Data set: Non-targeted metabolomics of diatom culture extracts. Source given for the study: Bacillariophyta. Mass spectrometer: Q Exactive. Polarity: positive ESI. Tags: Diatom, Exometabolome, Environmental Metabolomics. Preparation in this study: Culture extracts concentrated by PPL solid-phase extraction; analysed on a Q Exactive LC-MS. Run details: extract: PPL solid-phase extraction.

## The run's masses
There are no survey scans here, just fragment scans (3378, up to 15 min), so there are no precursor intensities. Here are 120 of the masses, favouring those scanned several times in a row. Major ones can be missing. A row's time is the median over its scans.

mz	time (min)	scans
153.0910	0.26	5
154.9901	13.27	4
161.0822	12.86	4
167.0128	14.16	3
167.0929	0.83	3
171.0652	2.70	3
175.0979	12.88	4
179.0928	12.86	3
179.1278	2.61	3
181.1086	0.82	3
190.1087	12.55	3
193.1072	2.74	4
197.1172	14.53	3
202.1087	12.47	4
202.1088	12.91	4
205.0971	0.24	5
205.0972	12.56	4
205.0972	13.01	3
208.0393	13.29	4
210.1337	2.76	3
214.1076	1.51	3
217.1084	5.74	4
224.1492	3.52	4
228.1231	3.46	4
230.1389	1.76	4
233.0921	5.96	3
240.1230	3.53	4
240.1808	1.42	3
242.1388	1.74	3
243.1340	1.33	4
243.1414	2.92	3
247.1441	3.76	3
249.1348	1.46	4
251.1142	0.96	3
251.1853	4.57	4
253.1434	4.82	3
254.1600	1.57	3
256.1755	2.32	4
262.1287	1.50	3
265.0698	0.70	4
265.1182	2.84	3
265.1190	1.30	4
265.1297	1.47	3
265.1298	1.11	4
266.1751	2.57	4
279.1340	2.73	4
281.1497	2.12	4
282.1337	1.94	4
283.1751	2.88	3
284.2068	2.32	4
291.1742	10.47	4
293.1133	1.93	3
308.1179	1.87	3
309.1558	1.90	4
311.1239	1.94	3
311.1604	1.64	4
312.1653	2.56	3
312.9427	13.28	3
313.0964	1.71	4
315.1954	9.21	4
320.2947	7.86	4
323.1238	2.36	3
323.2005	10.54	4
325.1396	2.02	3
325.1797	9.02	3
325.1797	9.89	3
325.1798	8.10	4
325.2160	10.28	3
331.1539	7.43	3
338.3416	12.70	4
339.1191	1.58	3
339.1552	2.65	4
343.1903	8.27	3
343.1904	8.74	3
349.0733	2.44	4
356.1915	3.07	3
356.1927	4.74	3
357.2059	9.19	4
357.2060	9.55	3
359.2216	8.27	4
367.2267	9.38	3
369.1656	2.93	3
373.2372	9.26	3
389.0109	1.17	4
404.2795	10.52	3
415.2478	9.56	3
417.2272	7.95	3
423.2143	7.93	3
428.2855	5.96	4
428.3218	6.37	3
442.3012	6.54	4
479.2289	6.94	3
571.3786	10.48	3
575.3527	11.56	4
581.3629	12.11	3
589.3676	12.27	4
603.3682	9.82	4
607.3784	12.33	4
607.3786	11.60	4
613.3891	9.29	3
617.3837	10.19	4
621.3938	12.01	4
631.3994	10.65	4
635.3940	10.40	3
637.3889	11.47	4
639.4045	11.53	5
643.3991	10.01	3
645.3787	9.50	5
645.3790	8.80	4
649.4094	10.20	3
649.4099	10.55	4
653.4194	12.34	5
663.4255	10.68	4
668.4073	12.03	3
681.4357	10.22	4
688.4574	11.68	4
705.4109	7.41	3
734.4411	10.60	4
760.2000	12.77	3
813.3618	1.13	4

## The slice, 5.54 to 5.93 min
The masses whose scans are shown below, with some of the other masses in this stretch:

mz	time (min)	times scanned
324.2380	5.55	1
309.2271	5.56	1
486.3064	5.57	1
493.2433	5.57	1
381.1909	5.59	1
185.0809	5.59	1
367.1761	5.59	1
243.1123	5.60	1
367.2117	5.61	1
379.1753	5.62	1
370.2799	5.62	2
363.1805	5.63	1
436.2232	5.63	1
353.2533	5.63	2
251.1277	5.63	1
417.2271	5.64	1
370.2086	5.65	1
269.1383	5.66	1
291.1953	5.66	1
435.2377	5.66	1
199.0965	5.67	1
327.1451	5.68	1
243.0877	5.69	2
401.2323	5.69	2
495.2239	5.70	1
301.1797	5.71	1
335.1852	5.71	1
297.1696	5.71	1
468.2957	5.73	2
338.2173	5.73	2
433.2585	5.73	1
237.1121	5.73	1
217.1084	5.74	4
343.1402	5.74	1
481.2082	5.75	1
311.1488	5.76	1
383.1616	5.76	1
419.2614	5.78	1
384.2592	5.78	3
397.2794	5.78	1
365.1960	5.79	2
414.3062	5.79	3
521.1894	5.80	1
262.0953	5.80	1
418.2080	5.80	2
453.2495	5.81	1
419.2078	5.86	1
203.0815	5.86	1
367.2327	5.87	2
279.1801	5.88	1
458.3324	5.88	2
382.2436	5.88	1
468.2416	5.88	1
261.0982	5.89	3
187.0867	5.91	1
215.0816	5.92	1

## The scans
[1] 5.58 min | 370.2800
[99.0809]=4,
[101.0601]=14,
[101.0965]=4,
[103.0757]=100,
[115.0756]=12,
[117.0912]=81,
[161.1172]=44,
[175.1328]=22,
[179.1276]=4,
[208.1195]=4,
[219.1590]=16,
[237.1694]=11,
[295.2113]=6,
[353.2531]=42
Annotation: Ion C17H40NO7+, likely [M+NH4]+ of C17H36O7; structure open. (p = 0.98). Class: Organooxygen compounds.
Peak assignments: m/z 101.0601 C5H9O2+; m/z 101.0965 C6H13O+; m/z 103.0757 C5H11O2+; m/z 115.0756 C6H11O2+; m/z 117.0912 C6H13O2+; m/z 161.1172 C8H17O3+; m/z 175.1328 C9H19O3+; m/z 179.1276 C8H19O4+ (loss of C9H21NO3); m/z 237.1694 C11H25O5+ (loss of C6H15NO2); m/z 295.2113 C14H31O6+ (loss of C3H9NO); m/z 353.2531 C17H37O7+ (loss of NH3)
Candidates for C17H36O7 [M+NH4]+, with the chance of each: CC(O)COC(C)COC(C)COC(C)COC(C)COCCO (in silico): 0.07; OCCCOCCCOCCCOCCCOCCOCCCO (in silico): 0.03; other: 0.90

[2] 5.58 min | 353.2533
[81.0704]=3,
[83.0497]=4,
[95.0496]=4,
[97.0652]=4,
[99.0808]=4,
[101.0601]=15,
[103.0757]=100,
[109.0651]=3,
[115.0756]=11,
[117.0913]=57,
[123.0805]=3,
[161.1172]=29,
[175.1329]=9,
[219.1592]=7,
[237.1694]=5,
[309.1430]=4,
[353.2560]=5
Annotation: Appears at about the same time as scan 1, and the two masses fit one molecule, C17H36O7, as [M+NH4]+ there and [M+H]+ here. That would make the ion C17H37O7+.
Peak assignments: m/z 83.0497 C5H7O+; m/z 95.0496 C6H7O+; m/z 97.0652 C6H9O+; m/z 99.0808 C6H11O+; m/z 101.0601 C5H9O2+; m/z 103.0757 C5H11O2+; m/z 115.0756 C6H11O2+; m/z 117.0913 C6H13O2+; m/z 161.1172 C8H17O3+ (loss of C9H20O4); m/z 175.1329 C9H19O3+ (loss of C8H18O4); m/z 219.1592 C11H23O4+ (loss of C6H14O3); m/z 237.1694 C11H25O5+ (loss of C6H12O2); m/z 353.2560 precursor
Candidates for C17H36O7 [M+H]+, with the chance of each: CC(O)COC(C)COC(C)COC(C)COC(C)COCCO (in silico): 0.06; CC(CO)OCC(C)OCC(C)OCC(C)OCC(C)OCCO (in silico): 0.06; other: 0.88

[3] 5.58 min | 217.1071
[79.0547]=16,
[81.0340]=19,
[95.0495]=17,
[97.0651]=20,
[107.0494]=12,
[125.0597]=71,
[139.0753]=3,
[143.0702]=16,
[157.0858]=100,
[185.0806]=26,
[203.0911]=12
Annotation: Ion C10H17O5+, likely [M+H]+ of C10H16O5; structure open. (p = 0.97).
Peak assignments: m/z 79.0547 C6H7+ (loss of C4H10O5); m/z 81.0340 C5H5O+ (loss of C5H12O4); m/z 95.0495 C6H7O+ (loss of C4H10O4); m/z 97.0651 C6H9O+ (loss of C4H8O4); m/z 107.0494 C7H7O+; m/z 125.0597 C7H9O2+ (loss of C3H8O3); m/z 143.0702 C7H11O3+ (loss of C3H6O2); m/z 157.0858 C8H13O3+ (loss of C2H4O2); m/z 185.0806 C9H13O4+ (loss of CH4O); m/z 203.0911 C9H15O5+ (loss of CH2)

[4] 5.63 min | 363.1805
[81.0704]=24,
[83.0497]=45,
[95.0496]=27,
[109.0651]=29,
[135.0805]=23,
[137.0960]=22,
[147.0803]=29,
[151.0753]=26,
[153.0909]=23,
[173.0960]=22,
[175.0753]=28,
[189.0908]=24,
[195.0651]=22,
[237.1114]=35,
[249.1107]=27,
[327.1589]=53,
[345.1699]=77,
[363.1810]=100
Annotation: Ion C20H27O6+, likely [M+H]+ of C20H26O6; structure open. (p = 0.71).
Peak assignments: m/z 81.0704 C6H9+; m/z 83.0497 C5H7O+; m/z 95.0496 C6H7O+; m/z 109.0651 C7H9O+; m/z 137.0960 C9H13O+; m/z 147.0803 C10H11O+; m/z 151.0753 C9H11O2+; m/z 153.0909 C9H13O2+; m/z 173.0960 C12H13O+ (loss of C8H14O5); m/z 175.0753 C11H11O2+ (loss of C9H16O4); m/z 189.0908 C12H13O2+ (loss of C8H14O4); m/z 195.0651 C10H11O4+ (loss of C10H16O2); m/z 237.1114 C13H17O4+ (loss of C7H10O2); m/z 327.1589 C20H23O4+ (loss of 2 H2O); m/z 345.1699 C20H25O5+ (loss of H2O); m/z 363.1810 precursor

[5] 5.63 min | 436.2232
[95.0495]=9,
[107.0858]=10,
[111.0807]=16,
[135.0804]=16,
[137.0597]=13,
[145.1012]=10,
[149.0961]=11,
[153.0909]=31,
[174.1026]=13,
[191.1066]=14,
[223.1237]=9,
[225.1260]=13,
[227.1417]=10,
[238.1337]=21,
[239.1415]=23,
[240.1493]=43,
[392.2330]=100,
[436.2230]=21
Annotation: Level 4: C25H29N3O4 | [M+H]+.
Peak assignments: m/z 95.0495 C6H7O+; m/z 107.0858 C8H11+; m/z 111.0807 C7H11O+; m/z 137.0597 C8H9O2+; m/z 153.0909 C9H13O2+; m/z 174.1026 C10H12N3+; m/z 191.1066 C12H15O2+; m/z 223.1237 C15H15N2+; m/z 225.1260 C14H15N3+•; m/z 238.1337 C15H16N3+ (loss of C10H14O4); m/z 239.1415 C15H17N3+•; m/z 240.1493 C15H18N3+ (loss of C10H12O4); m/z 392.2330 C24H30N3O2+ (loss of CO2); m/z 436.2230 precursor

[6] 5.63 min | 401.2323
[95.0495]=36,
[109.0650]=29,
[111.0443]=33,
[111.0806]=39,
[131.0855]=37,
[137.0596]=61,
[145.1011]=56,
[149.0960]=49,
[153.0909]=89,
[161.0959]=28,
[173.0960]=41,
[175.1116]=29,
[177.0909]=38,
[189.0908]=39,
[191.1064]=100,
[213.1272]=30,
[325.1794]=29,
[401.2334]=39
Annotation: Composition C24H33O5+; not identified further. (p = 1.00).
Peak assignments: m/z 95.0495 C6H7O+; m/z 109.0650 C7H9O+; m/z 111.0443 C6H7O2+; m/z 111.0806 C7H11O+; m/z 131.0855 C10H11+; m/z 137.0596 C8H9O2+; m/z 153.0909 C9H13O2+; m/z 161.0959 C11H13O+; m/z 173.0960 C12H13O+; m/z 175.1116 C12H15O+; m/z 177.0909 C11H13O2+; m/z 189.0908 C12H13O2+; m/z 191.1064 C12H15O2+; m/z 213.1272 C15H17O+ (loss of C9H16O4); m/z 325.1794 C21H25O3+ (loss of C3H8O2); m/z 401.2334 precursor

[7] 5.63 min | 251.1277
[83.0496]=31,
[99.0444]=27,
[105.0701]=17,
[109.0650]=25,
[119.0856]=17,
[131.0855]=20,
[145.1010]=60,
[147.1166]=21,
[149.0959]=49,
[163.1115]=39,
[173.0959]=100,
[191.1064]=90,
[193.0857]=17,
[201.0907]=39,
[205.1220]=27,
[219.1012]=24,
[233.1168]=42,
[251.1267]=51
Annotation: Composition C14H19O4+; not identified further. (p = 1.00).
Peak assignments: m/z 83.0496 C5H7O+ (loss of C9H12O3); m/z 99.0444 C5H7O2+ (loss of C9H12O2); m/z 105.0701 C8H9+ (loss of C6H10O4); m/z 109.0650 C7H9O+ (loss of C7H10O3); m/z 119.0856 C9H11+ (loss of C5H8O4); m/z 131.0855 C10H11+ (loss of C4H8O4); m/z 147.1166 C11H15+ (loss of C3H4O4); m/z 163.1115 C11H15O+ (loss of C3H4O3); m/z 173.0959 C12H13O+ (loss of C2H6O3); m/z 191.1064 C12H15O2+ (loss of C2H4O2); m/z 193.0857 C11H13O3+ (loss of C3H6O); m/z 201.0907 C13H13O2+; m/z 205.1220 C13H17O2+ (loss of CH2O2); m/z 219.1012 C13H15O3+ (loss of CH4O); m/z 233.1168 C14H17O3+ (loss of H2O); m/z 251.1267 precursor

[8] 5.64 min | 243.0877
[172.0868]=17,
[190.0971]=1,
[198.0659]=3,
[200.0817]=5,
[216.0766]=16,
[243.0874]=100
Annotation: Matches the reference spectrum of lumichrome. Formula C12H10N4O2, ion [M+H]+, structure Cc1cc2nc3nc(O)nc(O)c3nc2cc1C. Belongs to Organoheterocyclic compounds > Pteridines and derivatives.
Peak assignments: m/z 172.0868 C10H10N3+ (loss of C2HNO2); m/z 198.0659 C11H8N3O+ (loss of CH3NO); m/z 200.0817 C11H10N3O+ (loss of HNCO); m/z 216.0766 C11H10N3O2+ (loss of HCN); m/z 243.0874 precursor

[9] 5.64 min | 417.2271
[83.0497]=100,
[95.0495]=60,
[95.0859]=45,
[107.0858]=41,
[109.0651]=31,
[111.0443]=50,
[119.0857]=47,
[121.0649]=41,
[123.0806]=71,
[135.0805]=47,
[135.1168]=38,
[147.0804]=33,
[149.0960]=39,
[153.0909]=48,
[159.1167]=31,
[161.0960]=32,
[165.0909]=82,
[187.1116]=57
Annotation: Ion C24H33O6+, likely [M+H]+ of C24H32O6; structure open. (p = 0.96).
Peak assignments: m/z 83.0497 C5H7O+; m/z 95.0495 C6H7O+; m/z 95.0859 C7H11+; m/z 107.0858 C8H11+; m/z 109.0651 C7H9O+; m/z 111.0443 C6H7O2+; m/z 119.0857 C9H11+; m/z 121.0649 C8H9O+; m/z 135.1168 C10H15+; m/z 147.0804 C10H11O+; m/z 153.0909 C9H13O2+; m/z 159.1167 C12H15+; m/z 161.0960 C11H13O+; m/z 165.0909 C10H13O2+; m/z 187.1116 C13H15O+

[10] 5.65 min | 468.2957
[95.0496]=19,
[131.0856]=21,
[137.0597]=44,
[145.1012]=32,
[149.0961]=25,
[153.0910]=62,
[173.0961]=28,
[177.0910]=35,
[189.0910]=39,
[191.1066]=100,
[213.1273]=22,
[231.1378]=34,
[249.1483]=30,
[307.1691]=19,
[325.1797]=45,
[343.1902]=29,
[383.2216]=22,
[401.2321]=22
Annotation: Ion C25H42NO7+, likely [M+NH4]+ of C25H38O7; structure open. (p = 0.98).
Peak assignments: m/z 95.0496 C6H7O+; m/z 131.0856 C10H11+; m/z 137.0597 C8H9O2+; m/z 153.0910 C9H13O2+; m/z 173.0961 C12H13O+; m/z 177.0910 C11H13O2+; m/z 189.0910 C12H13O2+; m/z 191.1066 C12H15O2+; m/z 213.1273 C15H17O+; m/z 231.1378 C15H19O2+; m/z 249.1483 C15H21O3+; m/z 383.2216 C24H31O4+; m/z 401.2321 C24H33O5+

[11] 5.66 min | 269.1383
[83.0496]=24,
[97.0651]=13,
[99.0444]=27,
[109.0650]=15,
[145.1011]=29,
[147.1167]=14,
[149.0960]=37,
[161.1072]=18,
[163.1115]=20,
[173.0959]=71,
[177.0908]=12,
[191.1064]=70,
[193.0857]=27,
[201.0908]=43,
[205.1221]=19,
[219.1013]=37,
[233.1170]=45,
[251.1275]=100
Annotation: Composition C14H21O5+; not identified further. (p = 0.99).
Peak assignments: m/z 83.0496 C5H7O+ (loss of C9H14O4); m/z 97.0651 C6H9O+ (loss of C8H12O4); m/z 99.0444 C5H7O2+ (loss of C9H14O3); m/z 109.0650 C7H9O+ (loss of C7H12O4); m/z 147.1167 C11H15+ (loss of C3H6O5); m/z 163.1115 C11H15O+ (loss of C3H6O4); m/z 173.0959 C12H13O+; m/z 177.0908 C11H13O2+ (loss of C3H8O3); m/z 191.1064 C12H15O2+ (loss of C2H6O3); m/z 193.0857 C11H13O3+ (loss of C3H8O2); m/z 201.0908 C13H13O2+; m/z 205.1221 C13H17O2+ (loss of CH2O2 + H2O); m/z 219.1013 C13H15O3+; m/z 233.1170 C14H17O3+ (loss of 2 H2O); m/z 251.1275 C14H19O4+ (loss of H2O)

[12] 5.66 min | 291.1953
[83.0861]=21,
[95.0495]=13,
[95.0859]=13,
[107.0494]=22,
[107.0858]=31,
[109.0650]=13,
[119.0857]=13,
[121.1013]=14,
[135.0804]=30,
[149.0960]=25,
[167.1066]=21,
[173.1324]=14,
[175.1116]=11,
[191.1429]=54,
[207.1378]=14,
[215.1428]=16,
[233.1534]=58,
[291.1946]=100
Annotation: Composition C18H27O3+; not identified further. (p = 0.99).
Peak assignments: m/z 83.0861 C6H11+; m/z 95.0495 C6H7O+ (loss of C12H20O2); m/z 95.0859 C7H11+ (loss of C11H16O3); m/z 107.0494 C7H7O+ (loss of C11H20O2); m/z 107.0858 C8H11+ (loss of C10H16O3); m/z 109.0650 C7H9O+ (loss of C11H18O2); m/z 119.0857 C9H11+ (loss of C9H16O3); m/z 167.1066 C10H15O2+ (loss of C8H12O); m/z 173.1324 C13H17+ (loss of C5H10O3); m/z 175.1116 C12H15O+ (loss of C6H12O2); m/z 191.1429 C13H19O+ (loss of C5H8O2); m/z 207.1378 C13H19O2+ (loss of C5H8O); m/z 215.1428 C15H19O+ (loss of C3H8O2); m/z 233.1534 C15H21O2+ (loss of C3H6O); m/z 291.1946 precursor

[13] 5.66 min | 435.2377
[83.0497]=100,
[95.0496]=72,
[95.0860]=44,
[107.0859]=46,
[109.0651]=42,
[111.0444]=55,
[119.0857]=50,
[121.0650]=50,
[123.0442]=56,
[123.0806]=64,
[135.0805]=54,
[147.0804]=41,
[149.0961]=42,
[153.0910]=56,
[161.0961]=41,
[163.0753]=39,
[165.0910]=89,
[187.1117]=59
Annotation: Composition C24H35O7+; not identified further. (p = 0.99).
Peak assignments: m/z 83.0497 C5H7O+; m/z 95.0496 C6H7O+; m/z 95.0860 C7H11+; m/z 107.0859 C8H11+; m/z 109.0651 C7H9O+; m/z 111.0444 C6H7O2+; m/z 119.0857 C9H11+; m/z 121.0650 C8H9O+; m/z 123.0442 C7H7O2+; m/z 147.0804 C10H11O+; m/z 153.0910 C9H13O2+; m/z 161.0961 C11H13O+; m/z 163.0753 C10H11O2+; m/z 165.0910 C10H13O2+; m/z 187.1117 C13H15O+

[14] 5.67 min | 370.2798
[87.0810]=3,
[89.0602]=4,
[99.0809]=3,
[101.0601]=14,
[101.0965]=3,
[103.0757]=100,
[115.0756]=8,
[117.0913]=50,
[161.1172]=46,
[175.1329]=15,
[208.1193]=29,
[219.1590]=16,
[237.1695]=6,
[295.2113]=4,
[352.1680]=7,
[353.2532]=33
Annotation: Ion C17H40NO7+, likely [M+NH4]+ of C17H36O7; structure open. (p = 0.97). Class: Organooxygen compounds.
Peak assignments: m/z 101.0601 C5H9O2+; m/z 103.0757 C5H11O2+; m/z 115.0756 C6H11O2+; m/z 117.0913 C6H13O2+; m/z 161.1172 C8H17O3+; m/z 175.1329 C9H19O3+; m/z 237.1695 C11H25O5+ (loss of C6H15NO2); m/z 353.2532 C17H37O7+ (loss of NH3)
Candidates for C17H36O7 [M+NH4]+, with the chance of each: CC(O)COC(C)COC(C)COC(C)COC(C)COCCO (in silico): 0.07; OCCCOCCCOCCCOCCCOCCOCCCO (in silico): 0.03; other: 0.90

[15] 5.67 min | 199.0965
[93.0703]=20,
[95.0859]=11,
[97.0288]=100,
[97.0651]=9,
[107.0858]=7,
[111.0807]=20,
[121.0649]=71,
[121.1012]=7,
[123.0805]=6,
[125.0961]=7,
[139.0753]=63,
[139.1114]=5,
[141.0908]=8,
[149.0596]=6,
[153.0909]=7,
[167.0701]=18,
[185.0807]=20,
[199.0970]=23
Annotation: Ion C10H15O4+, likely [M+H]+ of C10H14O4; structure open. (p = 0.81).
Peak assignments: m/z 93.0703 C7H9+ (loss of C3H6O4); m/z 95.0859 C7H11+ (loss of C3H4O4); m/z 97.0288 C5H5O2+ (loss of C5H10O2); m/z 97.0651 C6H9O+ (loss of C4H6O3); m/z 107.0858 C8H11+ (loss of C2H4O4); m/z 111.0807 C7H11O+ (loss of C3H4O3); m/z 121.0649 C8H9O+ (loss of C2H6O3); m/z 125.0961 C8H13O+ (loss of C2H2O3); m/z 139.0753 C8H11O2+ (loss of C2H4O2); m/z 141.0908 C8H13O2+ (loss of C2H2O2); m/z 149.0596 C9H9O2+; m/z 153.0909 C9H13O2+ (loss of CH2O2); m/z 167.0701 C9H11O3+ (loss of CH4O); m/z 185.0807 C9H13O4+ (loss of CH2); m/z 199.0970 precursor

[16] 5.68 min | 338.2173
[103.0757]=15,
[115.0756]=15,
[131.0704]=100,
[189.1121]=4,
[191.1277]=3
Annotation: Ion C15H32NO7+, likely [M+NH4]+ of C15H28O7; structure open. (p = 0.93).
Peak assignments: m/z 103.0757 C5H11O2+; m/z 115.0756 C6H11O2+; m/z 131.0704 C6H11O3+

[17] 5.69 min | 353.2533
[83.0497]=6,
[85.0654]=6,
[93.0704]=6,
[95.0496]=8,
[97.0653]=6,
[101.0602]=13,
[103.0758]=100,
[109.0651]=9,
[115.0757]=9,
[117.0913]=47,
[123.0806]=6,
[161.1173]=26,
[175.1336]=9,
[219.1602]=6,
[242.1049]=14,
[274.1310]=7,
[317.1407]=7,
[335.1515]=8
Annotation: Elutes with scan 1, and the two masses fit one molecule, C17H36O7, as [M+NH4]+ there and [M+H]+ here. The ion is then C17H37O7+.
Peak assignments: m/z 83.0497 C5H7O+; m/z 85.0654 C5H9O+; m/z 93.0704 C7H9+; m/z 95.0496 C6H7O+; m/z 97.0653 C6H9O+; m/z 101.0602 C5H9O2+; m/z 103.0758 C5H11O2+; m/z 109.0651 C7H9O+; m/z 115.0757 C6H11O2+; m/z 117.0913 C6H13O2+; m/z 161.1173 C8H17O3+ (loss of C9H20O4); m/z 175.1336 C9H19O3+ (loss of C8H18O4); m/z 219.1602 C11H23O4+ (loss of C6H14O3)

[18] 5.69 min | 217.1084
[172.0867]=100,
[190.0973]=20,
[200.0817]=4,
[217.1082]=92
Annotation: Ion C11H13N4O+, likely [M+H]+ of C11H12N4O; structure open. (p = 0.95).
Peak assignments: m/z 172.0867 C10H10N3+ (loss of CH3NO); m/z 190.0973 C10H12N3O+ (loss of HCN); m/z 217.1082 precursor

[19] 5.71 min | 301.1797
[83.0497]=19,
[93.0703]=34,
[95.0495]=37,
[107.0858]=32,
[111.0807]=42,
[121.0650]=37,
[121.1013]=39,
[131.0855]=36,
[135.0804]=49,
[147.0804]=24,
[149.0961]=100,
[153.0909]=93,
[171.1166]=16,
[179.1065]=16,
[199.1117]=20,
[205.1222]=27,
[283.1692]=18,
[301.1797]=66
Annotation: Composition C19H25O3+; not identified further. (p = 1.00).
Peak assignments: m/z 83.0497 C5H7O+; m/z 93.0703 C7H9+; m/z 95.0495 C6H7O+; m/z 107.0858 C8H11+ (loss of C11H14O3); m/z 111.0807 C7H11O+ (loss of C12H14O2); m/z 121.0650 C8H9O+ (loss of C11H16O2); m/z 131.0855 C10H11+ (loss of C9H14O3); m/z 147.0804 C10H11O+ (loss of C9H14O2); m/z 153.0909 C9H13O2+ (loss of C10H12O); m/z 171.1166 C13H15+ (loss of C6H10O3); m/z 179.1065 C11H15O2+ (loss of C8H10O); m/z 199.1117 C14H15O+ (loss of C5H10O2); m/z 205.1222 C13H17O2+ (loss of C6H8O); m/z 283.1692 C19H23O2+ (loss of H2O); m/z 301.1797 precursor

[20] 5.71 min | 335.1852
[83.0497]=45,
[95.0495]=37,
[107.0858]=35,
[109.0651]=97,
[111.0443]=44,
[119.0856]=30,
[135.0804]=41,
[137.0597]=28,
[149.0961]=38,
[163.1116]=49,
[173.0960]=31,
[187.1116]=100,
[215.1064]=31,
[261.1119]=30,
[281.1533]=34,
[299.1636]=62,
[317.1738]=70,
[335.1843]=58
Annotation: Composition C19H27O5+; not identified further. (p = 0.99).
Peak assignments: m/z 83.0497 C5H7O+; m/z 95.0495 C6H7O+; m/z 107.0858 C8H11+; m/z 109.0651 C7H9O+; m/z 111.0443 C6H7O2+; m/z 119.0856 C9H11+; m/z 137.0597 C8H9O2+ (loss of C11H18O3); m/z 163.1116 C11H15O+ (loss of C8H12O4); m/z 173.0960 C12H13O+ (loss of C7H14O4); m/z 187.1116 C13H15O+ (loss of C6H12O4); m/z 215.1064 C14H15O2+ (loss of C5H12O3); m/z 261.1119 C15H17O4+ (loss of C4H10O); m/z 281.1533 C19H21O2+ (loss of 3 H2O); m/z 299.1636 C19H23O3+ (loss of 2 H2O); m/z 335.1843 precursor

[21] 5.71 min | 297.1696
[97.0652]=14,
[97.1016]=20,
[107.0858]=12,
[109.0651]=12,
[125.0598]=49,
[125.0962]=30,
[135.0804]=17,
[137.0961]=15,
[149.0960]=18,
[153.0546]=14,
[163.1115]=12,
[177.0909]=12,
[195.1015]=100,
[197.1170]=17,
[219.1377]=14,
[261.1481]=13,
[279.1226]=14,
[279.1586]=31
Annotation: Composition C16H25O5+; not identified further. (p = 0.97).
Peak assignments: m/z 97.0652 C6H9O+; m/z 97.1016 C7H13+; m/z 107.0858 C8H11+ (loss of C8H14O5); m/z 109.0651 C7H9O+ (loss of C9H16O4); m/z 125.0598 C7H9O2+ (loss of C9H16O3); m/z 125.0962 C8H13O+ (loss of C8H12O4); m/z 137.0961 C9H13O+ (loss of C7H12O4); m/z 153.0546 C8H9O3+ (loss of C8H16O2); m/z 163.1115 C11H15O+ (loss of C5H10O4); m/z 177.0909 C11H13O2+ (loss of C5H12O3); m/z 195.1015 C11H15O3+ (loss of C5H10O2); m/z 197.1170 C11H17O3+ (loss of C5H8O2); m/z 219.1377 C14H19O2+ (loss of C2H6O3); m/z 261.1481 C16H21O3+ (loss of 2 H2O); m/z 279.1586 C16H23O4+ (loss of H2O)
Candidates for C16H24O5 [M+H]+, with the chance of each: 3,4-dimethyl-5-carboxybutyl-2-furanpentanoic acid, Cc1c(CCCCC(=O)O)oc(CCCCC(=O)O)c1C: 0.08; CC(C)=CCC12OC1C1OC(C(C)(C)O)CC1(O)CC2=O: 0.04; other: 0.88

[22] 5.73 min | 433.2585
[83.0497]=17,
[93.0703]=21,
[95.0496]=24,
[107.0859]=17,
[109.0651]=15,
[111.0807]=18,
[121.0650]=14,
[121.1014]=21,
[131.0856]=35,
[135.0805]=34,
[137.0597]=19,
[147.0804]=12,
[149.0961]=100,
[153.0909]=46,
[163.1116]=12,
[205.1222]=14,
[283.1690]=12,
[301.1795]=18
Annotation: Elutes with scan 10, and together they fit one molecule, C25H38O7, as [M+NH4]+ there and [M+H-H2O]+ here. The ion is then C25H37O6+.
Peak assignments: m/z 83.0497 C5H7O+; m/z 93.0703 C7H9+; m/z 95.0496 C6H7O+; m/z 107.0859 C8H11+; m/z 109.0651 C7H9O+; m/z 111.0807 C7H11O+; m/z 121.0650 C8H9O+; m/z 131.0856 C10H11+; m/z 137.0597 C8H9O2+; m/z 147.0804 C10H11O+; m/z 153.0909 C9H13O2+; m/z 163.1116 C11H15O+; m/z 205.1222 C13H17O2+; m/z 283.1690 C19H23O2+ (loss of C6H14O4); m/z 301.1795 C19H25O3+ (loss of C6H12O3)

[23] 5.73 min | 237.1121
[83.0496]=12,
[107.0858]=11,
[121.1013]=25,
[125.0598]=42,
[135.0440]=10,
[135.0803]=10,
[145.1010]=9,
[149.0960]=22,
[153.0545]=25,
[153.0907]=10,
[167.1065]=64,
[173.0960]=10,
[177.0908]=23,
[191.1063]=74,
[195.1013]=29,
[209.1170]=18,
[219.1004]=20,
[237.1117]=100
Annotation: Composition C13H17O4+; not identified further. (p = 1.00).
Peak assignments: m/z 83.0496 C5H7O+ (loss of C8H10O3); m/z 107.0858 C8H11+ (loss of C5H6O4); m/z 125.0598 C7H9O2+ (loss of C6H8O2); m/z 135.0440 C8H7O2+ (loss of C5H10O2); m/z 153.0545 C8H9O3+ (loss of C5H8O); m/z 153.0907 C9H13O2+ (loss of C4H4O2); m/z 167.1065 C10H15O2+ (loss of C3H2O2); m/z 173.0960 C12H13O+ (loss of CH2O2 + H2O); m/z 177.0908 C11H13O2+ (loss of C2H4O2); m/z 191.1063 C12H15O2+ (loss of CH2O2); m/z 195.1013 C11H15O3+ (loss of C2H2O); m/z 209.1170 C12H17O3+ (loss of CO); m/z 237.1117 precursor

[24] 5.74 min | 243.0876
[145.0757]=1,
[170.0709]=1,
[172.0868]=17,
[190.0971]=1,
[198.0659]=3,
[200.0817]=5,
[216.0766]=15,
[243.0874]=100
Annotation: Putatively lumichrome (C12H10N4O2, [M+H]+): c12cc(C)c(C)cc1nc1nc(O)nc(O)c1n2. Compound class: Organoheterocyclic compounds / Pteridines and derivatives.
Peak assignments: m/z 172.0868 C10H10N3+ (loss of C2HNO2); m/z 198.0659 C11H8N3O+ (loss of CH3NO); m/z 200.0817 C11H10N3O+ (loss of HNCO); m/z 216.0766 C11H10N3O2+ (loss of HCN); m/z 243.0874 precursor

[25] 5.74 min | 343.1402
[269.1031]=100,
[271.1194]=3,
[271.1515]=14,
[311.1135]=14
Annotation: Formula C17H18N4O4 ([M+H]+), rings plus double bonds: 11. No structure assigned.
Peak assignments: m/z 269.1031 C14H13N4O2+ (loss of C3H6O2); m/z 311.1135 C16H15N4O3+ (loss of CH4O)

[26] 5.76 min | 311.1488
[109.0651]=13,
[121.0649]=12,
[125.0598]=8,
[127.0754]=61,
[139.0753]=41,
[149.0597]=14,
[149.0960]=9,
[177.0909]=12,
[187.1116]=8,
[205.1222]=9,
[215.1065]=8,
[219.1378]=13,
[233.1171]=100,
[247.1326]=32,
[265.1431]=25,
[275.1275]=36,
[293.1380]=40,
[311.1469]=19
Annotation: Ion C16H23O6+, likely [M+H]+ of C16H22O6; structure open. (p = 0.93).
Peak assignments: m/z 109.0651 C7H9O+; m/z 121.0649 C8H9O+ (loss of C8H14O5); m/z 125.0598 C7H9O2+ (loss of C9H14O4); m/z 127.0754 C7H11O2+ (loss of C9H12O4); m/z 139.0753 C8H11O2+ (loss of C8H12O4); m/z 149.0597 C9H9O2+ (loss of C7H14O4); m/z 177.0909 C11H13O2+ (loss of C5H10O4); m/z 187.1116 C13H15O+ (loss of C3H8O5); m/z 205.1222 C13H17O2+ (loss of C3H6O4); m/z 215.1065 C14H15O2+; m/z 219.1378 C14H19O2+ (loss of C2H4O4); m/z 233.1171 C14H17O3+ (loss of C2H6O3); m/z 247.1326 C15H19O3+ (loss of CH2O2 + H2O); m/z 265.1431 C15H21O4+ (loss of CH2O2); m/z 275.1275 C16H19O4+ (loss of 2 H2O); m/z 293.1380 C16H21O5+ (loss of H2O); m/z 311.1469 precursor

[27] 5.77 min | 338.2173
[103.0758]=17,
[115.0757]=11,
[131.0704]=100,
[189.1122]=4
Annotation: Ion C15H32NO7+, likely [M+NH4]+ of C15H28O7; structure open. (p = 0.92).
Peak assignments: m/z 103.0758 C5H11O2+; m/z 115.0757 C6H11O2+; m/z 131.0704 C6H11O3+; m/z 189.1122 C9H17O4+ (loss of C6H15NO3)

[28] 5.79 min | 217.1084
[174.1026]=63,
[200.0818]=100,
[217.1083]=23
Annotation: Composition C11H13N4O+; not identified further. (p = 1.00).
Peak assignments: m/z 174.1026 C10H12N3+ (loss of HNCO); m/z 200.0818 C11H10N3O+ (loss of NH3); m/z 217.1083 precursor

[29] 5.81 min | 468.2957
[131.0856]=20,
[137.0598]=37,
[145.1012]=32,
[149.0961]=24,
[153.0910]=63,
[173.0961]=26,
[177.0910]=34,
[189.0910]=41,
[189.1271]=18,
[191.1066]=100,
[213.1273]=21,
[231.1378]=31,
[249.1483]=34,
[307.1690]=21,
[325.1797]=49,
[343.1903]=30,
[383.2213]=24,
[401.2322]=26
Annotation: Ion C25H42NO7+, likely [M+NH4]+ of C25H38O7; structure open. (p = 0.98).
Peak assignments: m/z 131.0856 C10H11+; m/z 137.0598 C8H9O2+; m/z 153.0910 C9H13O2+; m/z 173.0961 C12H13O+; m/z 177.0910 C11H13O2+; m/z 189.0910 C12H13O2+; m/z 189.1271 C13H17O+; m/z 191.1066 C12H15O2+; m/z 213.1273 C15H17O+; m/z 231.1378 C15H19O2+; m/z 249.1483 C15H21O3+; m/z 383.2213 C24H31O4+; m/z 401.2322 C24H33O5+

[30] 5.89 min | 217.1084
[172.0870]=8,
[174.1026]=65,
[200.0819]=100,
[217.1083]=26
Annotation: Composition C11H13N4O+; not identified further. (p = 1.00).
Peak assignments: m/z 172.0870 C10H10N3+ (loss of CH3NO); m/z 174.1026 C10H12N3+ (loss of HNCO); m/z 200.0819 C11H10N3O+ (loss of NH3); m/z 217.1083 precursor

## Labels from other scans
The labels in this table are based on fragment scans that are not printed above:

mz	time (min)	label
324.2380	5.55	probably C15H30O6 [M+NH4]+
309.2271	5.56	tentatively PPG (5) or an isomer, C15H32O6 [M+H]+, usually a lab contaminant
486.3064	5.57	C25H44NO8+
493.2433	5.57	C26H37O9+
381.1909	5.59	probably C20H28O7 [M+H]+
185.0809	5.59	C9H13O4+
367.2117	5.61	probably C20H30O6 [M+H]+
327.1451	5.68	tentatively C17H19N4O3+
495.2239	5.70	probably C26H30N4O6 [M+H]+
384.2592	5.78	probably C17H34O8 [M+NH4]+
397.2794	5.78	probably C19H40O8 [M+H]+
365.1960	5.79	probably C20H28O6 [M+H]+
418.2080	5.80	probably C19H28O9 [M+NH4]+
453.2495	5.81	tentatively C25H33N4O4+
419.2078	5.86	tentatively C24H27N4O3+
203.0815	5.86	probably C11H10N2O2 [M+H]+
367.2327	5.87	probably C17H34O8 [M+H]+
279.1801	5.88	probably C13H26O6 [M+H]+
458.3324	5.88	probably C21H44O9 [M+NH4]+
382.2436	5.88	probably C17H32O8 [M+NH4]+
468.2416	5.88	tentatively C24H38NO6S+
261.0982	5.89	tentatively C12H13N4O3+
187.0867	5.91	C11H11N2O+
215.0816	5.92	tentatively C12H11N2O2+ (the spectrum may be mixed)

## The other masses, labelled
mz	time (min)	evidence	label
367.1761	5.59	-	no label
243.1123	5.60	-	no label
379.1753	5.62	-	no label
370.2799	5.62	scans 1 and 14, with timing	probably [M+NH4]+ of the molecule that gives 353.2533 (C17H36O7)
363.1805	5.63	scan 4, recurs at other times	probably C20H26O6 [M+H]+ (perhaps background, or a peak's tail)
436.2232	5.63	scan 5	probably C25H29N3O4 [M+H]+
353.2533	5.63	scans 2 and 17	probably C17H36O7 [M+H]+
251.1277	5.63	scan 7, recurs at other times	C14H19O4+ (perhaps background, or a peak's tail)
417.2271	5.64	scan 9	probably C24H32O6 [M+H]+
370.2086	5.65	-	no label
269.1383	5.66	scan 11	C14H21O5+
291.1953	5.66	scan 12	C18H27O3+
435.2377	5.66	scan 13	C24H35O7+
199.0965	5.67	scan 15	probably C10H14O4 [M+H]+
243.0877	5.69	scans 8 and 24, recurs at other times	putatively lumichrome, C12H10N4O2 [M+H]+ (perhaps background, or a peak's tail)
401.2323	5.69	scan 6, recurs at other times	C24H33O5+ (perhaps background, or a peak's tail)
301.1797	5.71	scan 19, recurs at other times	C19H25O3+ (perhaps background, or a peak's tail)
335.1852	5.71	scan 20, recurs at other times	C19H27O5+ (perhaps background, or a peak's tail)
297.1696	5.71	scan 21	C16H25O5+
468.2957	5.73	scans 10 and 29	probably C25H38O7 [M+NH4]+
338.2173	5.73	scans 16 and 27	probably C15H28O7 [M+NH4]+
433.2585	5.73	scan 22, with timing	probably [M+H-H2O]+ of the molecule that gives 468.2957 (C25H38O7)
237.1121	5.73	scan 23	C13H17O4+
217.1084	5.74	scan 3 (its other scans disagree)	probably C10H16O5 [M+H]+
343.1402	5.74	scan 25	probably C17H18N4O4 [M+H]+
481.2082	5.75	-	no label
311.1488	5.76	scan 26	probably C16H22O6 [M+H]+
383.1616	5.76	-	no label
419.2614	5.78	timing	probably [M+Na]+ of the molecule that gives 397.2794 (C19H40O8)
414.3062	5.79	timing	probably [M+NH4]+ of the molecule that gives 397.2794 (C19H40O8)
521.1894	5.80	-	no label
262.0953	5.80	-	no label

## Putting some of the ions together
- At 5.63 min, 2 masses probably come from one molecule, C17H36O7: 353.2533 [M+H]+ and 370.2799 [M+NH4]+.
- At 5.73 min, 2 masses probably come from one molecule, C25H38O7: 468.2957 [M+NH4]+ and 433.2585 [M+H-H2O]+.
- At 5.78 min, 3 masses probably come from one molecule, C19H40O8: 397.2794 [M+H]+, 419.2614 [M+Na]+ and 414.3062 [M+NH4]+.